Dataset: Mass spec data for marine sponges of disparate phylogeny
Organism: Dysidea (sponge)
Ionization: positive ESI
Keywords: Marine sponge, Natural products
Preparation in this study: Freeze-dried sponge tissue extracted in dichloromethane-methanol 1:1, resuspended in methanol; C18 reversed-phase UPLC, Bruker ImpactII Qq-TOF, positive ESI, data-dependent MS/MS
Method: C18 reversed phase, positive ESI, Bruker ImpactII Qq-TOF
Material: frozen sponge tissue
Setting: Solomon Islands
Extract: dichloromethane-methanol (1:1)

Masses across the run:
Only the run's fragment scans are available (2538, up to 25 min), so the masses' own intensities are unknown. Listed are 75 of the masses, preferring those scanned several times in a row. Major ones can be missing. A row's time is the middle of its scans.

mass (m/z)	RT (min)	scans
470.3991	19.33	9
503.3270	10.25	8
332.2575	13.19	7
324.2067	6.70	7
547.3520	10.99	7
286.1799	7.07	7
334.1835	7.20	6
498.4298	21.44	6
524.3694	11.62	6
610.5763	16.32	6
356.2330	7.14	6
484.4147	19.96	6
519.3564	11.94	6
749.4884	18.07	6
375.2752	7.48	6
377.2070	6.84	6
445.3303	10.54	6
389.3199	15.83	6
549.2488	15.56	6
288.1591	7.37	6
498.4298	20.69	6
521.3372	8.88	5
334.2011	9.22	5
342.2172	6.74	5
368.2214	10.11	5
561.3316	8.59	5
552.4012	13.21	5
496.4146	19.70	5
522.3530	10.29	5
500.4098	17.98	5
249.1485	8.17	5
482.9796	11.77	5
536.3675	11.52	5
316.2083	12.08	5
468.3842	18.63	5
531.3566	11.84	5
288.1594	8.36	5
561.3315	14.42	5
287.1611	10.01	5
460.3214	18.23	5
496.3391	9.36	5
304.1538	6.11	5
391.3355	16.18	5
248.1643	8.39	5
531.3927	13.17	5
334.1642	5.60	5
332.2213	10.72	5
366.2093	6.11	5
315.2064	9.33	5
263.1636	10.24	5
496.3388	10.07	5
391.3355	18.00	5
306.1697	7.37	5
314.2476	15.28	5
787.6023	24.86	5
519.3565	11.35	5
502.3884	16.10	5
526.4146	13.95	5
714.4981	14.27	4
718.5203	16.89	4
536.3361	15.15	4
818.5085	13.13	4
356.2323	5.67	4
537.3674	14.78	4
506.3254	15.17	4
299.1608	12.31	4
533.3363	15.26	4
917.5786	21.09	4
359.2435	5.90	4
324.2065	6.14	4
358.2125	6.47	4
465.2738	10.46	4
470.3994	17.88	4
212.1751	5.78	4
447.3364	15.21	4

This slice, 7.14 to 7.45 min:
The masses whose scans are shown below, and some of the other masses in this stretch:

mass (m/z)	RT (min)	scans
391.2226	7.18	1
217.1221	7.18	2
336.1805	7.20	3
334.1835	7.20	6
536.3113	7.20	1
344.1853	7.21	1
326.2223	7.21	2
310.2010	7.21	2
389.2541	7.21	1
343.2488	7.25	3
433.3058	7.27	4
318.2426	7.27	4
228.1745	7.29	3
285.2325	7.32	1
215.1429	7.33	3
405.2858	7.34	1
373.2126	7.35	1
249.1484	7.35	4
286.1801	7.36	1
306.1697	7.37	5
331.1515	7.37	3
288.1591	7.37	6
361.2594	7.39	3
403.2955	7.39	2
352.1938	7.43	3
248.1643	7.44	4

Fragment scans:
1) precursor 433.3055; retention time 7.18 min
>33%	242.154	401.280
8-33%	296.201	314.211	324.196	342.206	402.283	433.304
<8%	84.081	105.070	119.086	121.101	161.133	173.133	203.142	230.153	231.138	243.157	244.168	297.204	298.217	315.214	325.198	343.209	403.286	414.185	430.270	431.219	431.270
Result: Precursor loses CH4O to 401.280. Candidate ion formulas, none certain: C25H41N2O4+ 0.27.

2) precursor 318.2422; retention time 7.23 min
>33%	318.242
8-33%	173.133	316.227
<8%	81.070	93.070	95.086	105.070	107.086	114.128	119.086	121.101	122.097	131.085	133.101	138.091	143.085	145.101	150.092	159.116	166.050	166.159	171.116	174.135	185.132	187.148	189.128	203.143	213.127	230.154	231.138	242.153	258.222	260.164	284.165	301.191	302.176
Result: The ion is C20H32NO2+.
Annotated peaks: 318.242 = precursor; 260.164 = C16H22NO2+; 258.222 = C18H28N+; 231.138 = C15H19O2+; 230.154 = C15H20NO+; 203.143 = C14H19O+; 189.128 = C13H17O+; 187.148 = C14H19+; 185.132 = C14H17+; 173.133 = C13H17+; 171.116 = C13H15+; 166.159 = C11H20N+; 159.116 = C12H15+; 150.092 = C9H12NO+; 145.101 = C11H13+; 143.085 = C11H11+; 138.091 = C8H12NO+; 133.101 = C10H13+; 131.085 = C10H11+; 122.097 = C8H12N+; 119.086 = C9H11+; 114.128 = C7H16N+; 107.086 = C8H11+; 105.070 = C8H9+; 95.086 = C7H11+; 93.070 = C7H9+; 81.070 = C6H9+

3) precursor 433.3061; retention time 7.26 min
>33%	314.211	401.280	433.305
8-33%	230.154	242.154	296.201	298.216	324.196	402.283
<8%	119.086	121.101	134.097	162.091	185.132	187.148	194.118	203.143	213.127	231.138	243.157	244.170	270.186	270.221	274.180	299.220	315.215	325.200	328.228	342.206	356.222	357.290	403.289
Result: Precursor loses CH4O to 401.280. Candidate ion formulas, none certain: C25H41N2O4+ 0.13.

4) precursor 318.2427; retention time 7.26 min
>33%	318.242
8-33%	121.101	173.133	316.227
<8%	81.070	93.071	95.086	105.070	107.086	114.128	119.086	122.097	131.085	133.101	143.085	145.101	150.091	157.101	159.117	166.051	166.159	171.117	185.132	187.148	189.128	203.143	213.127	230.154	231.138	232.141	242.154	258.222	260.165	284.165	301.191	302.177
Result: The ion is C20H32NO2+.
Annotated peaks: 318.242 = precursor; 260.165 = C16H22NO2+; 258.222 = C18H28N+; 231.138 = C15H19O2+; 230.154 = C15H20NO+; 203.143 = C14H19O+; 189.128 = C13H17O+; 187.148 = C14H19+; 185.132 = C14H17+; 173.133 = C13H17+; 171.117 = C13H15+; 166.159 = C11H20N+; 159.117 = C12H15+; 157.101 = C12H13+; 150.091 = C9H12NO+; 145.101 = C11H13+; 143.085 = C11H11+; 133.101 = C10H13+; 131.085 = C10H11+; 122.097 = C8H12N+; 119.086 = C9H11+; 114.128 = C7H16N+; 107.086 = C8H11+; 105.070 = C8H9+; 95.086 = C7H11+; 93.071 = C7H9+; 81.070 = C6H9+

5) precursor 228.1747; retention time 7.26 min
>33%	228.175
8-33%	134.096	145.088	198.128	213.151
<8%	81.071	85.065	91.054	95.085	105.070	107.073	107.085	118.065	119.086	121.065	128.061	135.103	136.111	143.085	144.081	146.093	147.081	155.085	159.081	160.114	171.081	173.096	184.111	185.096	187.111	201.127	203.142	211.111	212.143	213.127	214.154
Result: C16H22N+; most likely C16H21N as [M+H]+. No structure assigned.
Annotated peaks: 228.175 = precursor; 213.151 = C15H19N+•; 212.143 = C15H18N+; 198.128 = C14H16N+; 184.111 = C13H14N+; 155.085 = C12H11+; 145.088 = C10H11N+•; 144.081 = C10H10N+; 143.085 = C11H11+; 136.111 = C9H14N+; 134.096 = C9H12N+; 128.061 = C10H8+•; 119.086 = C9H11+; 118.065 = C8H8N+; 107.085 = C8H11+; 107.073 = C7H9N+•; 105.070 = C8H9+; 95.085 = C7H11+; 91.054 = C7H7+; 81.071 = C6H9+

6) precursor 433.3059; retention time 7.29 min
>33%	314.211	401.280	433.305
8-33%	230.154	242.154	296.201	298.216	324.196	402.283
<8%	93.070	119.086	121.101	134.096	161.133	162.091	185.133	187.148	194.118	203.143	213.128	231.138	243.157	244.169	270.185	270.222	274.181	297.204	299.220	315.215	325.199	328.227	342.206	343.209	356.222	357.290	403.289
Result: Precursor loses CH4O to 401.280. Candidate ion formulas, none certain: C25H41N2O4+ 0.34.

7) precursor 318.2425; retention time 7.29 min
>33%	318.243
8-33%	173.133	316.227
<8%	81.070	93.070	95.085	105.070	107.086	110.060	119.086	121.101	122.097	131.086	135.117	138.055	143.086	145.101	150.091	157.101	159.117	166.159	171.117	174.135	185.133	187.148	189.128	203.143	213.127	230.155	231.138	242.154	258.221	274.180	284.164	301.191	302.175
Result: The ion is C20H32NO2+.
Annotated peaks: 318.243 = precursor; 274.180 = C17H24NO2+; 258.221 = C18H28N+; 231.138 = C15H19O2+; 203.143 = C14H19O+; 189.128 = C13H17O+; 187.148 = C14H19+; 185.133 = C14H17+; 173.133 = C13H17+; 171.117 = C13H15+; 166.159 = C11H20N+; 159.117 = C12H15+; 157.101 = C12H13+; 150.091 = C9H12NO+; 145.101 = C11H13+; 143.086 = C11H11+; 138.055 = C7H8NO2+; 131.086 = C10H11+; 122.097 = C8H12N+; 119.086 = C9H11+; 110.060 = C6H8NO+; 107.086 = C8H11+; 105.070 = C8H9+; 95.085 = C7H11+; 93.070 = C7H9+; 81.070 = C6H9+

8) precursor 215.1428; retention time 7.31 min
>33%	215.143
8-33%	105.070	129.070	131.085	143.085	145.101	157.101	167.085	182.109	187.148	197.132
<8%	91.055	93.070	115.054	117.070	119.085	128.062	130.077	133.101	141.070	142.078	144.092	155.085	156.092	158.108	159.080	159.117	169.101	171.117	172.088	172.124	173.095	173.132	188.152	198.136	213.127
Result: The ion is C15H19O+. Class: Prenol lipids.
Annotated peaks: 215.143 = precursor; 197.132 = C15H17+; 187.148 = C14H19+; 182.109 = C14H14+•; 173.132 = C13H17+; 173.095 = C12H13O+; 172.124 = C13H16+•; 172.088 = C12H12O+•; 171.117 = C13H15+; 169.101 = C13H13+; 167.085 = C13H11+; 159.117 = C12H15+; 159.080 = C11H11O+; 158.108 = C12H14+•; 157.101 = C12H13+; 156.092 = C12H12+•; 155.085 = C12H11+; 145.101 = C11H13+; 143.085 = C11H11+; 142.078 = C11H10+•; 141.070 = C11H9+; 133.101 = C10H13+; 131.085 = C10H11+; 130.077 = C10H10+•; 129.070 = C10H9+; 128.062 = C10H8+•; 119.085 = C9H11+; 117.070 = C9H9+; 115.054 = C9H7+; 105.070 = C8H9+; 93.070 = C7H9+; 91.055 = C7H7+

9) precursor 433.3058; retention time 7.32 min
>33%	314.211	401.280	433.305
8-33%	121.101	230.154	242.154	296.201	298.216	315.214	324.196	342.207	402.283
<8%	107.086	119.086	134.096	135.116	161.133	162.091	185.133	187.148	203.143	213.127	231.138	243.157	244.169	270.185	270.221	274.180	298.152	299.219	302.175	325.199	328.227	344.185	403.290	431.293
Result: Precursor loses CH4O to 401.280. Candidate ion formulas, none certain: C25H41N2O4+ 0.28.

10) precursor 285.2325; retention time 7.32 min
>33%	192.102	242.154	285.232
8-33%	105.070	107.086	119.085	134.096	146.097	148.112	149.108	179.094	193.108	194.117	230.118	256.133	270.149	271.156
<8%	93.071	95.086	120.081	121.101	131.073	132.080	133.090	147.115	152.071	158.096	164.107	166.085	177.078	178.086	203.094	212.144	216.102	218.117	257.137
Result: Ion formula probably C19H29N2+. This scan alone may not settle the call. Much of the strong signal is not assigned to this ion.

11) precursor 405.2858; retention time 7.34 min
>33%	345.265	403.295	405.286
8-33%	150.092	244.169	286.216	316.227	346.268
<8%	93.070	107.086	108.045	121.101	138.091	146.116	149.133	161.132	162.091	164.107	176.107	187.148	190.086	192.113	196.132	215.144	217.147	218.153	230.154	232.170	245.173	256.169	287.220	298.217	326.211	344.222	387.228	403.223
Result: Precursor loses C2H4O2 to 345.265. Low-mass fragments fit 150.092 C9H12NO+, 149.133 C11H17+, 108.045 C6H6NO+, 107.086 C8H11+, 93.070 C7H9+.

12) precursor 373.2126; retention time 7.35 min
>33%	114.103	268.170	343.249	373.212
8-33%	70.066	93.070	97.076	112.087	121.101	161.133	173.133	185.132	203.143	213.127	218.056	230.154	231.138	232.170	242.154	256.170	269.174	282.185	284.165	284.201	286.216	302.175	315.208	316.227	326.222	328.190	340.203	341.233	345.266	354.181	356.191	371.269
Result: Precursor loses CH3NO to 328.190. Low-mass fragments fit 173.133 C13H17+, 161.133 C12H17+, 97.076 C5H9N2+, 93.070 C7H9+, 70.066 C4H8N+.

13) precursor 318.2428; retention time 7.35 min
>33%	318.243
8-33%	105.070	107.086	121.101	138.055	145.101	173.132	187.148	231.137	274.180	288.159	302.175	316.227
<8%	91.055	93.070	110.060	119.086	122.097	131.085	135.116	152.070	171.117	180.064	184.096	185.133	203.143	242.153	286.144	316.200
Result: Ion formula probably C20H32NO2+.
Annotated peaks: 318.243 = precursor; 274.180 = C17H24NO2+; 231.137 = C15H19O2+; 203.143 = C14H19O+; 187.148 = C14H19+; 173.132 = C13H17+; 171.117 = C13H15+; 152.070 = C8H10NO2+; 145.101 = C11H13+; 138.055 = C7H8NO2+; 131.085 = C10H11+; 119.086 = C9H11+; 110.060 = C6H8NO+; 107.086 = C8H11+; 105.070 = C8H9+; 93.070 = C7H9+; 91.055 = C7H7+

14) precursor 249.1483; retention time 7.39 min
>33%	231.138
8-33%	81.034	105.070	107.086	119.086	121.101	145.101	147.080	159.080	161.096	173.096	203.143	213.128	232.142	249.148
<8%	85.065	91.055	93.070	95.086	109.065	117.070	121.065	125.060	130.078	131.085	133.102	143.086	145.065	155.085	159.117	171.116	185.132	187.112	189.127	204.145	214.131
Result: C15H21O3+; most likely C15H20O3 as [M+H]+. No structure assigned.
Annotated peaks: 249.148 = precursor; 231.138 = C15H19O2+; 213.128 = C15H17O+; 203.143 = C14H19O+; 189.127 = C13H17O+; 187.112 = C13H15O+; 185.132 = C14H17+; 173.096 = C12H13O+; 171.116 = C13H15+; 161.096 = C11H13O+; 159.117 = C12H15+; 159.080 = C11H11O+; 147.080 = C10H11O+; 145.101 = C11H13+; 145.065 = C10H9O+; 143.086 = C11H11+; 133.102 = C10H13+; 131.085 = C10H11+; 121.065 = C8H9O+; 119.086 = C9H11+; 109.065 = C7H9O+; 107.086 = C8H11+; 105.070 = C8H9+; 93.070 = C7H9+; 91.055 = C7H7+; 85.065 = C5H9O+; 81.034 = C5H5O+

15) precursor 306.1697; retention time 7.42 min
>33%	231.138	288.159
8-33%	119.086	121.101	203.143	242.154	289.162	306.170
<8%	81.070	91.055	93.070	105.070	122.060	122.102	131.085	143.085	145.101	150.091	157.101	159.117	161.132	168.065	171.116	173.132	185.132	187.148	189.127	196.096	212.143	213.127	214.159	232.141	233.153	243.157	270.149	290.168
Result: The ion is C17H24NO4+.
Annotated peaks: 306.170 = precursor; 288.159 = C17H22NO3+; 242.154 = C16H20NO+; 233.153 = C15H21O2+; 231.138 = C15H19O2+; 213.127 = C15H17O+; 203.143 = C14H19O+; 189.127 = C13H17O+; 185.132 = C14H17+; 171.116 = C13H15+; 168.065 = C8H10NO3+; 159.117 = C12H15+; 145.101 = C11H13+; 119.086 = C9H11+; 105.070 = C8H9+; 93.070 = C7H9+

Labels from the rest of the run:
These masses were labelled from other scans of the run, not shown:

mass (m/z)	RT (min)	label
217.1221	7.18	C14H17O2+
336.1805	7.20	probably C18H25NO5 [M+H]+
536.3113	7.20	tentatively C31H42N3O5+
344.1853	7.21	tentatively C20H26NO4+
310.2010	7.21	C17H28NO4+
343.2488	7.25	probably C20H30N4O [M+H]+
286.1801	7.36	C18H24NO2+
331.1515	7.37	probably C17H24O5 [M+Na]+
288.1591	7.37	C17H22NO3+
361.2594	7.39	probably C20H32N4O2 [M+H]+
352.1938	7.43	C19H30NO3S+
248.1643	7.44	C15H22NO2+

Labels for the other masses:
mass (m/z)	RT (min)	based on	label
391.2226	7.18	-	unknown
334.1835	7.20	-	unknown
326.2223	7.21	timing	probably [M+H-NH3]+ of the molecule that gives 343.2488 (C20H30N4O)
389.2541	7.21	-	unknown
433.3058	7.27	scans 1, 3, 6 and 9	unknown
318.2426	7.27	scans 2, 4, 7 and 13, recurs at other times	C20H32NO2+ (perhaps background, or a peak's tail)
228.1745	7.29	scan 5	probably C16H21N [M+H]+
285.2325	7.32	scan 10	tentatively C19H29N2+ (the spectrum may be mixed)
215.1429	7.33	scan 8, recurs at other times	C15H19O+ (perhaps background, or a peak's tail)
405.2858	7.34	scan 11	unknown
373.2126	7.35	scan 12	unknown
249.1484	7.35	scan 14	probably C15H20O3 [M+H]+
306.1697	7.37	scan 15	C17H24NO4+
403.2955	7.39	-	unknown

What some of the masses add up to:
- At 7.25 min, 2 masses probably come from one molecule, C20H30N4O: 343.2488 [M+H]+ and 326.2223 [M+H-NH3]+.